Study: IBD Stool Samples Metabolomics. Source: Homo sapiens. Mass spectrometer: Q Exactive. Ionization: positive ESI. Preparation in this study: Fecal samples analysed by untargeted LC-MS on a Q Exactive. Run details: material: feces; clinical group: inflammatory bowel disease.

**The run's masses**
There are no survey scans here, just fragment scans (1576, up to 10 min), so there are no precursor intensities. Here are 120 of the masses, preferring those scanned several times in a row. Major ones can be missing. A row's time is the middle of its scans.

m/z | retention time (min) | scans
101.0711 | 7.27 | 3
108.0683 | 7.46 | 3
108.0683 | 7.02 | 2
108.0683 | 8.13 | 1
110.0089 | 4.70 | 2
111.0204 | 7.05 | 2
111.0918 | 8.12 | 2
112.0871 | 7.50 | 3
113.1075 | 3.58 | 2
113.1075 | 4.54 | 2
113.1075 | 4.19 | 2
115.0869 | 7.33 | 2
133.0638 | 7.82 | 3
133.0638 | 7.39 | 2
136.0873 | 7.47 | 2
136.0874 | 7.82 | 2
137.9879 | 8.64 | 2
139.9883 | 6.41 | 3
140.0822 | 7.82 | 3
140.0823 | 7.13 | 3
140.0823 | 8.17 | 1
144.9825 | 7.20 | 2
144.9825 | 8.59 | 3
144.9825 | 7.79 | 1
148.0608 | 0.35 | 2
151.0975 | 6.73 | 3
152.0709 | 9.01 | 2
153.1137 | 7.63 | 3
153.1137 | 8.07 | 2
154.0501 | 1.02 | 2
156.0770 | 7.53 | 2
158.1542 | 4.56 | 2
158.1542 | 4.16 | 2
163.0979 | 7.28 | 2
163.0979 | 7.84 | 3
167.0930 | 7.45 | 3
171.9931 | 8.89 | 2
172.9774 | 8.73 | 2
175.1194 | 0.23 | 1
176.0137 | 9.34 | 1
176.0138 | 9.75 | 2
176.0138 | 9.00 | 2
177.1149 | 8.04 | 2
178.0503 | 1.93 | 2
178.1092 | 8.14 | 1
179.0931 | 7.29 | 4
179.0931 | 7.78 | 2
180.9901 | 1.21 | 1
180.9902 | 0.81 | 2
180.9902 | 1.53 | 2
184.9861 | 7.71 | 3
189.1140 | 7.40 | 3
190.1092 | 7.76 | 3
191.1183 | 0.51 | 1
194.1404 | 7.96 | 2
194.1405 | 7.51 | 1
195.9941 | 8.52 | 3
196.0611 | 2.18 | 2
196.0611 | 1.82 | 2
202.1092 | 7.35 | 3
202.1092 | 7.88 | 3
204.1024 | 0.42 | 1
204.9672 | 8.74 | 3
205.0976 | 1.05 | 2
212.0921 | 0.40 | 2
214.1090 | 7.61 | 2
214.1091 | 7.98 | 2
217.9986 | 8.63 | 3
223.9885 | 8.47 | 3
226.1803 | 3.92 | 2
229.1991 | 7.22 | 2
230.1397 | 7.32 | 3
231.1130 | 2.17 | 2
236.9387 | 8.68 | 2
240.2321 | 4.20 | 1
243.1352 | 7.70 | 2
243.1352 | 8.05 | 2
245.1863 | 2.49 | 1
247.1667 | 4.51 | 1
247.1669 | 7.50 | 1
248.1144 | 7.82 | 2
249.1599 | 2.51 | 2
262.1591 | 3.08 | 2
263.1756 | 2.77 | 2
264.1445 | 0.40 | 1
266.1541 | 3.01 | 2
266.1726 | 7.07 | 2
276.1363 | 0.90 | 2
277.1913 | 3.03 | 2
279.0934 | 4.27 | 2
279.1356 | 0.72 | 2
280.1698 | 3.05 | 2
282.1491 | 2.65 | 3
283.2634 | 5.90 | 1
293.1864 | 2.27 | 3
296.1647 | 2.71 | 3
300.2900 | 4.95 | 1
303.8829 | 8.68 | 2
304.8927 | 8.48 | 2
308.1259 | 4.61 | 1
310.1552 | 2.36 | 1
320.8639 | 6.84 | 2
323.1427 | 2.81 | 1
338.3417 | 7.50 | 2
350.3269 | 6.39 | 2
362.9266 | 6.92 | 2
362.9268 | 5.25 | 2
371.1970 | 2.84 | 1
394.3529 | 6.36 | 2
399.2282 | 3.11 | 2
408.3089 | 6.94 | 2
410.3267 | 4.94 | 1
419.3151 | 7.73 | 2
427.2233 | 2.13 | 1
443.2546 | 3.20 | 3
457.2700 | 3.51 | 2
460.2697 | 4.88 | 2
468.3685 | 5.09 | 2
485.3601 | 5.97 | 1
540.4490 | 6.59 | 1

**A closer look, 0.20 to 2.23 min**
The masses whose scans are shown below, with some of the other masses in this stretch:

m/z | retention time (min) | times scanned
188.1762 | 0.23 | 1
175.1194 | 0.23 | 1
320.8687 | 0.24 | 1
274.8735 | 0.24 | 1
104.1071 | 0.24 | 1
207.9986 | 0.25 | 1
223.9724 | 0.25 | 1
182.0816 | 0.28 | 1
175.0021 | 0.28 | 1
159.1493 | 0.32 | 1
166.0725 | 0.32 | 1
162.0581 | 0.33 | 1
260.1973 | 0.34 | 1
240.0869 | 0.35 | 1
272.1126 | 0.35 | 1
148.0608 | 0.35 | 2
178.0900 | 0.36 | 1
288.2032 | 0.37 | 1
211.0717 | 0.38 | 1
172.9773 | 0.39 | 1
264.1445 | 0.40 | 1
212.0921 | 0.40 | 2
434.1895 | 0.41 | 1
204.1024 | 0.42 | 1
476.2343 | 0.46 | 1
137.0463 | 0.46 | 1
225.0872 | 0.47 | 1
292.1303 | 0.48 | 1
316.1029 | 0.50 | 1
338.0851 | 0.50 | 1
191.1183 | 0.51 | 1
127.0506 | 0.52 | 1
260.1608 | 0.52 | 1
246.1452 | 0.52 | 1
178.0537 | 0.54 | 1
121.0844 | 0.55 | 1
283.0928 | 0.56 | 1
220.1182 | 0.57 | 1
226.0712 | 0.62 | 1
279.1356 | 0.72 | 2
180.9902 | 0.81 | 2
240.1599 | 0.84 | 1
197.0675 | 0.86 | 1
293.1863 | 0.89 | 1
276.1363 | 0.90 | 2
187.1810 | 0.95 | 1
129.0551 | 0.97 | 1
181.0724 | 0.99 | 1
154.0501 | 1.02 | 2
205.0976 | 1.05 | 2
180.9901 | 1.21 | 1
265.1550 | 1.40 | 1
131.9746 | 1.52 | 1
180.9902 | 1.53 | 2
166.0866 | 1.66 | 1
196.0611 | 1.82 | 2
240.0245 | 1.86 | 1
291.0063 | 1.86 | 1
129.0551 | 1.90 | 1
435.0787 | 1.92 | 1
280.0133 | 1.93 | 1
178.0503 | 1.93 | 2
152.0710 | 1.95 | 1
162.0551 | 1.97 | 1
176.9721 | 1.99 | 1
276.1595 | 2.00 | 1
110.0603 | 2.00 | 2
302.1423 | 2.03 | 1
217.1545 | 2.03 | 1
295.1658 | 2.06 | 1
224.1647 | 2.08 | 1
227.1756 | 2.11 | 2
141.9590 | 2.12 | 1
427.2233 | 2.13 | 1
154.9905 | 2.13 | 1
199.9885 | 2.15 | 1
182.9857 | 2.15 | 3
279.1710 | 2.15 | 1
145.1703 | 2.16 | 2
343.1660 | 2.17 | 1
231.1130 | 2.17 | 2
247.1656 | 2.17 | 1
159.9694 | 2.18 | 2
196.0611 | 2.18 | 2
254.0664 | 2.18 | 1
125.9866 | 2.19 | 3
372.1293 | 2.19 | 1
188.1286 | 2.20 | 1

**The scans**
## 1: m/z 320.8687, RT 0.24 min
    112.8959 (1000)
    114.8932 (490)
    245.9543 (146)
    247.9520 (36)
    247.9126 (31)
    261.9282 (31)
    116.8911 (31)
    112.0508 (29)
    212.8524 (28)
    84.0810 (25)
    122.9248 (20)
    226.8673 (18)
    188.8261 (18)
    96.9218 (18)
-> Reads as inorganic or metal-containing ion.

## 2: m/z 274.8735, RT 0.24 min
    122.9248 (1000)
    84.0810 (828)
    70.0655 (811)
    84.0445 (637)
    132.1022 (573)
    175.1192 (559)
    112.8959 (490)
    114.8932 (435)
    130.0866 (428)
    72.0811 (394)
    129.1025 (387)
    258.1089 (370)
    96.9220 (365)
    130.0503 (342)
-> Fragments with one fitting formula: 72.0811 C4H10N+, 70.0655 C4H8N+. Possible markers: 70.0655 (proline immonium).

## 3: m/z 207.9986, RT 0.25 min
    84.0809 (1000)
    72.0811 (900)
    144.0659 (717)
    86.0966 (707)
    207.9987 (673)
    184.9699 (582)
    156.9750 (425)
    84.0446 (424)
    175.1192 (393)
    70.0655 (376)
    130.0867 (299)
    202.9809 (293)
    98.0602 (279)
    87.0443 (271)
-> No annotation.

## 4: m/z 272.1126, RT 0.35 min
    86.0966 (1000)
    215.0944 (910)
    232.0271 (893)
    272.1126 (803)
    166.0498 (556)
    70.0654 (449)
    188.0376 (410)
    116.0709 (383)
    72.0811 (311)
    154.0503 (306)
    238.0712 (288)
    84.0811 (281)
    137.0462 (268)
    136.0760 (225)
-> C12H18NO6+; most likely C12H17NO6 as [M+H]+. No structure assigned. Likely class: Benzene and substituted derivatives. A better scan would help confirm this.
Assigned peaks:
  70.0654 C4H8N+
  72.0811 C4H10N+
  84.0811 C5H10N+
  86.0966 C5H12N+
  116.0709 C5H10NO2+
  136.0760 C8H10NO+
  154.0503 C7H8NO3+
  166.0498 C8H8NO3+
  238.0712 C11H12NO5+
  272.1126 C12H18NO6+ (precursor)

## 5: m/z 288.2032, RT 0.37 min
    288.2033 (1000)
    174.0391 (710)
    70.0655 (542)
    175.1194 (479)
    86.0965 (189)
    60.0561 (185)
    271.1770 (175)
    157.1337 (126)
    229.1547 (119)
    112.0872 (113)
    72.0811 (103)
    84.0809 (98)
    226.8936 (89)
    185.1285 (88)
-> The ion is C12H26N5O3+. Likely class: Carboxylic acids and derivatives.
Assigned peaks:
  70.0655 C4H8N+
  72.0811 C4H10N+
  84.0809 C5H10N+
  86.0965 C5H12N+
  112.0872 C5H10N3+
  157.1337 C8H17N2O+
  175.1194 C6H15N4O2+
  185.1285 C9H17N2O2+
  229.1547 C11H21N2O3+ (loss of CH5N3)
  271.1770 C12H23N4O3+ (loss of NH3)
  288.2033 C12H26N5O3+ (precursor)

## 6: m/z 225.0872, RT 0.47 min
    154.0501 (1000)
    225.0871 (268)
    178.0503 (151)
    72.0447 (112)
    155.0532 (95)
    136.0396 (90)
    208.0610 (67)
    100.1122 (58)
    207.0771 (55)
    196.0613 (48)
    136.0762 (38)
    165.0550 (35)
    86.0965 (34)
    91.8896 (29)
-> C10H13N2O4+; most likely C10H12N2O4 as [M+H]+. No structure assigned.
Possible structures for C10H12N2O4 [M+H]+ (probability):
  3-(3-aminopropanoylamino)-4-hydroxybenzoic acid, NCCC(=O)Nc1cc(C(=O)O)ccc1O (0.18)
  5-(3-aminopropanoylamino)-2-hydroxybenzoic acid, NCCC(=O)Nc1ccc(O)c(C(=O)O)c1 (0.11)
  NCCC(=O)c1cc(O)c(O)cc1NC=O (in silico) (0.03)
  none of these (0.68)
Assigned peaks:
  72.0447 C3H6NO+
  136.0396 C7H6NO2+ (loss of C3H7NO2)
  154.0501 C7H8NO3+ (loss of C3H5NO)
  178.0503 C9H8NO3+ (loss of CH5NO)
  196.0613 C9H10NO4+ (loss of CH3N)
  207.0771 C10H11N2O3+ (loss of H2O)
  208.0610 C10H10NO4+ (loss of NH3)
  225.0871 C10H13N2O4+ (precursor)

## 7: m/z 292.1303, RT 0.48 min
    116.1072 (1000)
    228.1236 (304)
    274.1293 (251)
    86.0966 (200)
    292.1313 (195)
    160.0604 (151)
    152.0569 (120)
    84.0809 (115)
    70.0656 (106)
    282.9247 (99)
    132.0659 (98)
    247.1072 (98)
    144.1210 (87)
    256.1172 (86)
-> Fragments with one fitting formula: 132.0659 C5H10NO3+, 116.1072 C6H14NO+, 86.0966 C5H12N+, 84.0809 C5H10N+, 70.0656 C4H8N+. Possible markers: 86.0966 (leucine or isoleucine immonium).

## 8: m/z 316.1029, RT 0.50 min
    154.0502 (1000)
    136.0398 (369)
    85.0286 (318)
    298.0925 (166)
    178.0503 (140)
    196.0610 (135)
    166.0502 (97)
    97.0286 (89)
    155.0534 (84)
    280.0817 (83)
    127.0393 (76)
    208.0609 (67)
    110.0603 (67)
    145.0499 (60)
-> C13H18NO8+; most likely C13H17NO8 as [M+H]+. No structure assigned.
Possible structures for C13H17NO8 [M+H]+ (probability):
  O=C(O)c1cc(NC2OC(CO)C(O)C(O)C2O)ccc1O (0.11)
  O=C(O)c1ccc(O)c(NC2OC(CO)C(O)C(O)C2O)c1 (in silico) (0.06)
  O=C(O)c1ccc(NC2OC(CO)C(O)C(O)C2O)cc1O (0.03)
  O=C(O)c1cccc(NOC2OC(CO)C(O)C(O)C2O)c1 (0.03)
  none of these (0.77)
Assigned peaks:
  85.0286 C4H5O2+
  97.0286 C5H5O2+
  110.0603 C6H8NO+
  127.0393 C6H7O3+
  136.0398 C7H6NO2+
  145.0499 C6H9O4+
  154.0502 C7H8NO3+
  166.0502 C8H8NO3+
  178.0503 C9H8NO3+
  196.0610 C9H10NO4+
  208.0609 C10H10NO4+
  280.0817 C13H14NO6+ (loss of 2 H2O)
  298.0925 C13H16NO7+ (loss of H2O)

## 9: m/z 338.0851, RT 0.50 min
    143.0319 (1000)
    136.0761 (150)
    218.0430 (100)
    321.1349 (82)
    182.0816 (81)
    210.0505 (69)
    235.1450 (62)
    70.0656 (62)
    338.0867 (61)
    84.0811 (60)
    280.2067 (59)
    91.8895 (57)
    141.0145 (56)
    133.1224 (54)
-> Comes out with scan 8, and together they fit one molecule, C13H17NO8, as [M+H]+ there and [M+Na]+ here. That would make the ion C13H17NNaO8+.
Assigned peaks:
  70.0656 C4H8N+
  84.0811 C5H10N+
  136.0761 C8H10NO+
  143.0319 C4H8NaO4+
  182.0816 C9H12NO3+
  218.0430 C9H9NNaO4+
  338.0867 C13H17NNaO8+ (precursor)

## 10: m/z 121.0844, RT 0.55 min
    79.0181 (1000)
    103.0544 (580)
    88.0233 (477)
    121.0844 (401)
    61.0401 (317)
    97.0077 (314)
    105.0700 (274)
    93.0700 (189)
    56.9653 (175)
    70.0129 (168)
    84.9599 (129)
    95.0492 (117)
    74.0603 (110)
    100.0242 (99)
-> Ion formula probably C8H10N+. What was isolated is the M+1 isotope of that ion.

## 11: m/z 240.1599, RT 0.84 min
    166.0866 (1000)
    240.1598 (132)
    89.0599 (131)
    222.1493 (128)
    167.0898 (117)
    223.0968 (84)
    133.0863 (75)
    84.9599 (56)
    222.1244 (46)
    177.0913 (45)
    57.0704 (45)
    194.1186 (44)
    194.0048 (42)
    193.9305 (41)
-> C13H22NO3+; most likely C13H21NO3 as [M+H]+. No structure assigned.
Possible structures for C13H21NO3 [M+H]+ (probability):
  4-[2-(tert-butylamino)-1-hydroxypropyl]benzene-1,2-diol, CC(NC(C)(C)C)C(O)c1ccc(O)c(O)c1 (0.23)
  Cc1c(C(O)CNC(C)(C)C)ccc(O)c1O (0.03)
  Salbutamol, CC(C)(C)NCC(O)c1ccc(O)c(CO)c1 (0.03)
  none of these (0.71)
Assigned peaks:
  57.0704 C4H9+
  166.0866 C9H12NO2+ (loss of C4H10O)
  177.0913 C11H13O2+
  194.1186 C11H16NO2+ (loss of C2H6O)
  222.1493 C13H20NO2+ (loss of H2O)
  240.1598 C13H22NO3+ (precursor)

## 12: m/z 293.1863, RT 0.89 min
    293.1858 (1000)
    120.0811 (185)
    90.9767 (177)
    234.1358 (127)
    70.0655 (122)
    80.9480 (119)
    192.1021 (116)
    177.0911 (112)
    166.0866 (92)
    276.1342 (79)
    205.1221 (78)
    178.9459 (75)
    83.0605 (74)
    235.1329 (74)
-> C16H25N2O3+; most likely C16H24N2O3 as [M+H]+. No structure assigned.
Assigned peaks:
  70.0655 C4H8N+
  83.0605 C4H7N2+
  120.0811 C8H10N+
  166.0866 C9H12NO2+
  177.0911 C11H13O2+
  192.1021 C11H14NO2+
  205.1221 C13H17O2+ (loss of C3H8N2O)
  234.1358 C13H18N2O2+•
  235.1329 C14H19O3+ (loss of C2H6N2)
  293.1858 C16H25N2O3+ (precursor)

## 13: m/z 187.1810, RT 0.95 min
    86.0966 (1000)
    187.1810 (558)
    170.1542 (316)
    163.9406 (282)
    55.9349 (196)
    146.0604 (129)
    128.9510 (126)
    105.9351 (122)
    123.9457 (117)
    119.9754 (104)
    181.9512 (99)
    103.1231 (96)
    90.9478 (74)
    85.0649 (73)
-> C10H23N2O+; most likely C10H22N2O as [M+H]+. No structure assigned.
Assigned peaks:
  85.0649 C5H9O+
  86.0966 C5H12N+
  103.1231 C5H15N2+ (loss of C5H8O)
  170.1542 C10H20NO+ (loss of NH3)
  187.1810 C10H23N2O+ (precursor)

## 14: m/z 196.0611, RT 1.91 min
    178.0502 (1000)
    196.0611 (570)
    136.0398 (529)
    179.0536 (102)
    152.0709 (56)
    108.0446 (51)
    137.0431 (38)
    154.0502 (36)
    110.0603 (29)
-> C9H10NO4+; most likely C9H9NO4 as [M+H]+. No structure assigned.
Assigned peaks:
  108.0446 C6H6NO+ (loss of C3H4O3)
  136.0398 C7H6NO2+ (loss of C2H4O2)
  152.0709 C8H10NO2+ (loss of CO2)
  178.0502 C9H8NO3+ (loss of H2O)
  196.0611 C9H10NO4+ (precursor)

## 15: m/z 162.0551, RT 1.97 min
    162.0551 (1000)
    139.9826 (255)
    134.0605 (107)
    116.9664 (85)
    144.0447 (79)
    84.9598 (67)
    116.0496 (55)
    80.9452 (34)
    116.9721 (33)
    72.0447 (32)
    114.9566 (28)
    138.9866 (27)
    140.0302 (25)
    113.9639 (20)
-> C9H8NO2+; most likely C9H7NO2 as [M+H]+. No structure assigned.

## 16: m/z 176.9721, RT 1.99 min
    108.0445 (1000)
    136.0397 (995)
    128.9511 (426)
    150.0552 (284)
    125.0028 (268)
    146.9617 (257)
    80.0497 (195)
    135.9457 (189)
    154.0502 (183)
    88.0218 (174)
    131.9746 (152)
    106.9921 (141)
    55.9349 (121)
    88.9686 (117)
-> Likely iron adduct ion: FeC3H7NO4+.

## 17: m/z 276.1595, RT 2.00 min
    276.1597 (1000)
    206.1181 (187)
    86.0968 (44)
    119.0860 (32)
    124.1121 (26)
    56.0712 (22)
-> C16H22NO3+; most likely C16H21NO3 as [M+H]+. No structure assigned.
Assigned peaks:
  86.0968 C5H12N+
  119.0860 C9H11+
  124.1121 C8H14N+
  206.1181 C12H16NO2+ (loss of C4H6O)
  276.1597 C16H22NO3+ (precursor)

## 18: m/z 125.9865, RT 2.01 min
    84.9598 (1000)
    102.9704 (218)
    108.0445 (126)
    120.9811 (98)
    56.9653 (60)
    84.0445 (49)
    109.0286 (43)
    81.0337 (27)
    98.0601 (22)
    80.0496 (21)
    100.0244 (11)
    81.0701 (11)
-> Likely calcium adduct ion: CaC3H4NO2+.

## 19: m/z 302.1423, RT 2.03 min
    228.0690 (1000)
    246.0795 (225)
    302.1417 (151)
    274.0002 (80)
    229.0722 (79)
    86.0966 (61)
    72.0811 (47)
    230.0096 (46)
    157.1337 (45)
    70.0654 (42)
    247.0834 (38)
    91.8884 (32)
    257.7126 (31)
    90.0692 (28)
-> [M+H]+ of C14H23NO4S; a weak lead is Sulfonterol, CC(C)(C)NCC(O)c1ccc(O)c(CS(C)(=O)=O)c1 or something close to it. Likely class: Benzene and substituted derivatives.
Possible structures for C14H23NO4S [M+H]+ (probability):
  Sulfonterol, CC(C)(C)NCC(O)c1ccc(O)c(CS(C)(=O)=O)c1 (0.47)
  CC(NC(C)(C)C)C(O)c1ccc(O)c(S(C)(=O)=O)c1 (in silico) (0.06)
  none of these (0.47)
Assigned peaks:
  70.0654 C4H8N+
  72.0811 C4H10N+
  86.0966 C5H12N+
  228.0690 C10H14NO3S+ (loss of C4H10O)
  246.0795 C10H16NO4S+ (loss of C4H8)
  302.1417 C14H24NO4S+ (precursor)

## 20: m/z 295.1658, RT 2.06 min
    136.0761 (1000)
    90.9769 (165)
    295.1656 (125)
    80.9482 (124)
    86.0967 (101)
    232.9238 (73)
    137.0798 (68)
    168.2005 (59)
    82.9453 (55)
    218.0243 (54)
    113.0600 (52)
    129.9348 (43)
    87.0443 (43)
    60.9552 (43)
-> Likely H-Tyr-Ile-OH, CCC(C)C(NC(=O)C(N)Cc1ccc(O)cc1)C(=O)O or a close isomer (C15H22N2O4, [M+H]+).
Assigned peaks:
  86.0967 C5H12N+
  87.0443 C4H7O2+
  113.0600 C6H9O2+
  136.0761 C8H10NO+
  295.1656 C15H23N2O4+ (precursor)

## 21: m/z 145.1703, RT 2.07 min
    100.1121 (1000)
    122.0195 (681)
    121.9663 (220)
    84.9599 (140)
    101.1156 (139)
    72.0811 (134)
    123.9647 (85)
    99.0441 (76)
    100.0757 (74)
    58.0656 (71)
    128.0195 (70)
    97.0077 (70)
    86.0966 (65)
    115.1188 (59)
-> C8H21N2+; most likely C8H20N2 as [M+H]+. No structure assigned.

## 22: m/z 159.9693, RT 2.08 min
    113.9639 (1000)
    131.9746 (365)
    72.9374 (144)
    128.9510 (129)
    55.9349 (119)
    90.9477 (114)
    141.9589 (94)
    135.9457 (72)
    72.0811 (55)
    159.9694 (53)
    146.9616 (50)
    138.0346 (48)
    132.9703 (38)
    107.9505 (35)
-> Reads as inorganic or metal-containing ion.

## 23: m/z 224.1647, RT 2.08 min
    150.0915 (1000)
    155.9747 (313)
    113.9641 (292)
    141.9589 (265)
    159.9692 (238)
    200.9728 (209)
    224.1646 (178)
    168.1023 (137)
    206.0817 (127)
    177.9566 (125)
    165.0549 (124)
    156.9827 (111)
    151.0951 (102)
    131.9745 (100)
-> C13H22NO2+; most likely C13H21NO2 as [M+H]+. No structure assigned. Much of the strong signal is not assigned to this ion.

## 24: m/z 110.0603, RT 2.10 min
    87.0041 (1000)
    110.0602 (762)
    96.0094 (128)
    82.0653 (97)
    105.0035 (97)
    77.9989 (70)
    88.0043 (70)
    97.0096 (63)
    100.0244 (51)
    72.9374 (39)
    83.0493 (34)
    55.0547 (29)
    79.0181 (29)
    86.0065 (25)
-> The ion is C6H8NO+. A better scan would help confirm this. Much of the strong signal is not assigned to this ion.

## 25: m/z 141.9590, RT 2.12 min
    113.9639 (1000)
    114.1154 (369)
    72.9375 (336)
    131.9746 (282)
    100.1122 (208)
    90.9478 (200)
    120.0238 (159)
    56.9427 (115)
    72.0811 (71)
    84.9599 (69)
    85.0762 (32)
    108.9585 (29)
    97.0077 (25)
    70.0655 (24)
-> Reads as inorganic or metal-containing ion.

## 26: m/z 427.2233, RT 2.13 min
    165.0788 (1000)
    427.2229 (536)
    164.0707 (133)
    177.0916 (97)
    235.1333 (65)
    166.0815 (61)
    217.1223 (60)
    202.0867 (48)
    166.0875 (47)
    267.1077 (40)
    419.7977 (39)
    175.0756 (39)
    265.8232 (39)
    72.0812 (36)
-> The ion is C24H31N2O5+.
Assigned peaks:
  164.0707 C9H10NO2+
  165.0788 C9H11NO2+•
  166.0875 C9H12NO2+
  177.0916 C11H13O2+
  202.0867 C12H12NO2+
  217.1223 C14H17O2+
  235.1333 C14H19O3+
  427.2229 C24H31N2O5+ (precursor)

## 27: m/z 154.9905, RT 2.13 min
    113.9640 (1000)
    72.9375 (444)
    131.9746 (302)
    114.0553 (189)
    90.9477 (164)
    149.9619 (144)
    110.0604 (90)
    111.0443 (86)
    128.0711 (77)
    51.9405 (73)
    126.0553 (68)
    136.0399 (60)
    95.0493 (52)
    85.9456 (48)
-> Likely iron adduct ion: FeC4H7N2O+.

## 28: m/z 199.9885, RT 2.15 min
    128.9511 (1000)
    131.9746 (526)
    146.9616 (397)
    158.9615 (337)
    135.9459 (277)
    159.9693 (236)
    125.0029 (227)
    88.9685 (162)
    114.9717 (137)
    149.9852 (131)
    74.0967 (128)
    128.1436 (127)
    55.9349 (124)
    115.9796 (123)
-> Reads as inorganic or metal-containing ion.

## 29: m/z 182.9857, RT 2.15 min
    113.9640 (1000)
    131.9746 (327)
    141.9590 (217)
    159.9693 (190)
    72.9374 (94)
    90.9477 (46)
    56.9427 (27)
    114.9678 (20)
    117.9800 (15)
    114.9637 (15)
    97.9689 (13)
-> Reads as inorganic or metal-containing ion.

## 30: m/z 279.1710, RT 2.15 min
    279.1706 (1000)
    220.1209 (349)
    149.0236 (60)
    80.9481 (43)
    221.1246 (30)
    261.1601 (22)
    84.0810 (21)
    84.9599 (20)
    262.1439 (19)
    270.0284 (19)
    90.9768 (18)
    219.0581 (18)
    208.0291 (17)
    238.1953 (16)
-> C15H23N2O3+; most likely C15H22N2O3 as [M+H]+. No structure assigned. A better scan would help confirm this.
Possible structures for C15H22N2O3 [M+H]+ (probability):
  6-amino-2-(3-phenylpropanoylamino)hexanoic acid, NCCCCC(NC(=O)CCc1ccccc1)C(=O)O (in silico) (0.05)
  Cc1ccc(CC(=O)NC(CCCCN)C(=O)O)cc1 (in silico) (0.04)
  none of these (0.91)
Assigned peaks:
  84.0810 C5H10N+
  149.0236 C8H5O3+
  220.1209 C12H16N2O2+•
  261.1601 C15H21N2O2+ (loss of H2O)
  262.1439 C15H20NO3+ (loss of NH3)
  279.1706 C15H23N2O3+ (precursor)

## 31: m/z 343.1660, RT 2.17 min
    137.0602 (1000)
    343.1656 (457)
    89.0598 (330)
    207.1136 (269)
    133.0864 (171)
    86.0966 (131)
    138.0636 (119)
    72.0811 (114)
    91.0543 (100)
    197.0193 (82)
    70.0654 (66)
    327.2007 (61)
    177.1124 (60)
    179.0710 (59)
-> Formula candidates: C19H23N2O4+ 0.56. Top candidate: [M+H]+ of C19H22N2O4. Under C19H23N2O4+: fragment formulas: 207.1136 C11H15N2O2+, 179.0710 C10H11O3+, 137.0602 C8H9O2+, 91.0543 C7H7+, 86.0966 C5H12N+, 72.0811 C4H10N+, 70.0654 C4H8N+.

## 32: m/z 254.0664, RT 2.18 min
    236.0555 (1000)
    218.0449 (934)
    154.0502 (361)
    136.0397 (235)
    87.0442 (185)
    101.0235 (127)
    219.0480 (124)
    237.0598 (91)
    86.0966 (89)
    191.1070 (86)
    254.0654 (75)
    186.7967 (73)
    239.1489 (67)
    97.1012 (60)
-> C11H12NO6+; most likely C11H11NO6 as [M+H]+. No structure assigned. Likely class: Benzene and substituted derivatives.
Possible structures for C11H11NO6 [M+H]+ (probability):
  5-(3-carboxypropanoylamino)-2-hydroxybenzoic acid, O=C(O)CCC(=O)Nc1ccc(O)c(C(=O)O)c1 (0.49)
  4-(3-carboxypropanoylamino)-2-hydroxybenzoic acid, O=C(O)CCC(=O)Nc1ccc(C(=O)O)c(O)c1 (0.12)
  none of these (0.39)
Assigned peaks:
  87.0442 C4H7O2+
  101.0235 C4H5O3+
  136.0397 C7H6NO2+
  154.0502 C7H8NO3+
  218.0449 C11H8NO4+ (loss of 2 H2O)
  236.0555 C11H10NO5+ (loss of H2O)
  254.0654 C11H12NO6+ (precursor)

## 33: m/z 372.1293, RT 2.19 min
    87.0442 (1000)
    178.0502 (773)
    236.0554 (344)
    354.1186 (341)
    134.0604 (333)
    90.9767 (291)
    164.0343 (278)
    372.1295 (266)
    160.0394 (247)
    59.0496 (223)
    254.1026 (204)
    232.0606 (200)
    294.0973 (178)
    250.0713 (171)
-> C16H22NO9+; most likely C16H21NO9 as [M+H]+. No structure assigned.
Assigned peaks:
  59.0496 C3H7O+
  87.0442 C4H7O2+
  134.0604 C8H8NO+
  160.0394 C9H6NO2+
  164.0343 C8H6NO3+
  178.0502 C9H8NO3+
  236.0554 C11H10NO5+
  250.0713 C12H12NO5+
  254.1026 C12H16NO5+
  294.0973 C14H16NO6+ (loss of C2H6O3)
  354.1186 C16H20NO8+ (loss of H2O)
  372.1295 C16H22NO9+ (precursor)

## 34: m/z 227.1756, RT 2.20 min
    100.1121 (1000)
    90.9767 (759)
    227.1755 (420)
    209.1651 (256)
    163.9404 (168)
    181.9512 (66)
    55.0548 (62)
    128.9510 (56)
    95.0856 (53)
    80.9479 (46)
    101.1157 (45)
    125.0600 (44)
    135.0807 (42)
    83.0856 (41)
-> Ion formula probably C12H23N2O2+.
Possible structures for C12H22N2O2 [M+H]+ (probability):
  1,8-diazacyclotetradecane-2,7-dione, O=C1CCCCC(=O)NCCCCCCN1 (0.24)
  none of these (0.76)
Assigned peaks:
  55.0548 C4H7+
  83.0856 C6H11+
  95.0856 C7H11+
  100.1121 C6H14N+
  125.0600 C7H9O2+
  135.0807 C9H11O+
  209.1651 C12H21N2O+ (loss of H2O)
  227.1755 C12H23N2O2+ (precursor)

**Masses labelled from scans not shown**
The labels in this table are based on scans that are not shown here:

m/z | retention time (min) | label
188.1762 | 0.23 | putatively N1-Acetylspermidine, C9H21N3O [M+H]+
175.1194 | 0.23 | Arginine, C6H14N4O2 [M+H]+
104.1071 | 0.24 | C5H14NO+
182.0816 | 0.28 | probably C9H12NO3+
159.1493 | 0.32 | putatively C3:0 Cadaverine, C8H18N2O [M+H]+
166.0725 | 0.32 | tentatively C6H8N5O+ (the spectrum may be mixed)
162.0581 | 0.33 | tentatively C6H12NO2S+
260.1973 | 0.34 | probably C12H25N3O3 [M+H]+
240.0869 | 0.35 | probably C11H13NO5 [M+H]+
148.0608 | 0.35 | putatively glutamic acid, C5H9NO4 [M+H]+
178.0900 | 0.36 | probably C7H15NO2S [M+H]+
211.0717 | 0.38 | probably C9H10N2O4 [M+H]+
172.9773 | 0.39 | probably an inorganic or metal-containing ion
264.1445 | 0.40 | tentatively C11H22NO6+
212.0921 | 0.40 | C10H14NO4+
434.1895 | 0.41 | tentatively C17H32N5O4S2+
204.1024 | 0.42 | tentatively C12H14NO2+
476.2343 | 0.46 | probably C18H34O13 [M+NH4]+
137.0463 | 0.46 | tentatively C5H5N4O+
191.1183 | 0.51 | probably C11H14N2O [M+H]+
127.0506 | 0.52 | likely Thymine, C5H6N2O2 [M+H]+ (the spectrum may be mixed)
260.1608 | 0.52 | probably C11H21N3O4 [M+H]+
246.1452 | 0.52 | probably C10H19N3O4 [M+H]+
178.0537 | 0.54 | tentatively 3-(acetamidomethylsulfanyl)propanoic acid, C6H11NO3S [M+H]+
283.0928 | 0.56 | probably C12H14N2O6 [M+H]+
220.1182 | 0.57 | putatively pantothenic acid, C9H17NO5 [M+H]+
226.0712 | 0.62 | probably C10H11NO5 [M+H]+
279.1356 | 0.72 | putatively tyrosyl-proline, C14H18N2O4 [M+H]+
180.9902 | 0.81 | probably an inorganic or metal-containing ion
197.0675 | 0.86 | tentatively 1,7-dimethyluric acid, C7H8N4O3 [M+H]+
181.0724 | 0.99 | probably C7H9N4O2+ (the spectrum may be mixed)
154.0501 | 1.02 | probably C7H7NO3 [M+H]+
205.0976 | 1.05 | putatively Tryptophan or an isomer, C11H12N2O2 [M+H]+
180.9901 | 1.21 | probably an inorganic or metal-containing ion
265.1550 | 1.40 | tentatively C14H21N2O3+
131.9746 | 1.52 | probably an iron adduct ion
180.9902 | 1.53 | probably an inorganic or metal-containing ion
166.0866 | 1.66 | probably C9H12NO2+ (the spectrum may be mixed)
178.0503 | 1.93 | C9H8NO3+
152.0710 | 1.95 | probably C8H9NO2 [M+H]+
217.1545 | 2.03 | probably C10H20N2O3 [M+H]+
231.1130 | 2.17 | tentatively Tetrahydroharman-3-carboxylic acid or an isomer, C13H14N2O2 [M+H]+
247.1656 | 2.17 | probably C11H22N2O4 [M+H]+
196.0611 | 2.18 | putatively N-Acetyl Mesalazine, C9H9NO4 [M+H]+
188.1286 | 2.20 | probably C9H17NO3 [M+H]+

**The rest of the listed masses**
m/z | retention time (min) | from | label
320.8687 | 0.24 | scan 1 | probably an inorganic or metal-containing ion
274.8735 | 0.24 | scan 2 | no label
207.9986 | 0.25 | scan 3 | no label
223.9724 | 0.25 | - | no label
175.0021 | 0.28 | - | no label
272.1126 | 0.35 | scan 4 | probably C12H17NO6 [M+H]+
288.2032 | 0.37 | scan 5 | C12H26N5O3+
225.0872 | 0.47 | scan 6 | probably C10H12N2O4 [M+H]+
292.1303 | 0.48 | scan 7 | no label
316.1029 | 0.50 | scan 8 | probably C13H17NO8 [M+H]+
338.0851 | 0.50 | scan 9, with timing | probably [M+Na]+ of the molecule that gives 316.1029 (C13H17NO8)
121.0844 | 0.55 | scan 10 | perhaps an isotope peak of C8H10N+
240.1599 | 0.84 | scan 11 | probably C13H21NO3 [M+H]+
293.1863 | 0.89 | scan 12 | probably C16H24N2O3 [M+H]+
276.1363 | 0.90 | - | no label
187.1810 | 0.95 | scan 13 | probably C10H22N2O [M+H]+
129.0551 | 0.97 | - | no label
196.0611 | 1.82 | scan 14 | probably C9H9NO4 [M+H]+
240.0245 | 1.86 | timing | probably [M+2Na-H]+ of the molecule that gives 196.0611 (C9H9NO4)
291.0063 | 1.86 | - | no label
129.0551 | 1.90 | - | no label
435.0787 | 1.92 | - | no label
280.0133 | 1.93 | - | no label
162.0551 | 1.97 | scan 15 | probably C9H7NO2 [M+H]+
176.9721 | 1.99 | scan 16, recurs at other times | probably an iron adduct ion (perhaps background, or a peak's tail)
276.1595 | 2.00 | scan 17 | probably C16H21NO3 [M+H]+
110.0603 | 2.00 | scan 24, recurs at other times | probably C6H8NO+ (the spectrum may be mixed) (perhaps background, or a peak's tail)
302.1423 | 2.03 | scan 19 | tentatively Sulfonterol or an isomer, C14H23NO4S [M+H]+
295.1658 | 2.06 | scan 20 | likely H-Tyr-Ile-OH or an isomer, C15H22N2O4 [M+H]+
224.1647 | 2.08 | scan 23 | probably C13H21NO2 [M+H]+ (the spectrum may be mixed)
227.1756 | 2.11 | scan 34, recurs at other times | tentatively C12H23N2O2+ (perhaps background, or a peak's tail)
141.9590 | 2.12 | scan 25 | probably an inorganic or metal-containing ion
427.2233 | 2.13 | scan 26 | C24H31N2O5+
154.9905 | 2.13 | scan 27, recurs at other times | probably an iron adduct ion (perhaps background, or a peak's tail)
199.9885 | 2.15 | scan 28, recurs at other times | probably an inorganic or metal-containing ion (perhaps background, or a peak's tail)
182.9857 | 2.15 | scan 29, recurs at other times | probably an inorganic or metal-containing ion (perhaps background, or a peak's tail)
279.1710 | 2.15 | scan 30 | probably C15H22N2O3 [M+H]+
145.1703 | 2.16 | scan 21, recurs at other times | probably C8H20N2 [M+H]+ (perhaps background, or a peak's tail)
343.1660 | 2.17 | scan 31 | no label
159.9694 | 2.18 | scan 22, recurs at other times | probably an inorganic or metal-containing ion (perhaps background, or a peak's tail)
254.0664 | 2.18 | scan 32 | probably C11H11NO6 [M+H]+
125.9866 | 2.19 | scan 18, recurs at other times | probably a calcium adduct ion (perhaps background, or a peak's tail)
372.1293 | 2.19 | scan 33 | probably C16H21NO9 [M+H]+

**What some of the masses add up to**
- At 0.50 min, 2 masses probably come from one molecule, C13H17NO8: 316.1029 [M+H]+ and 338.0851 [M+Na]+.
- At 1.82 min, 2 masses probably come from one molecule, C9H9NO4: 196.0611 [M+H]+ and 240.0245 [M+2Na-H]+.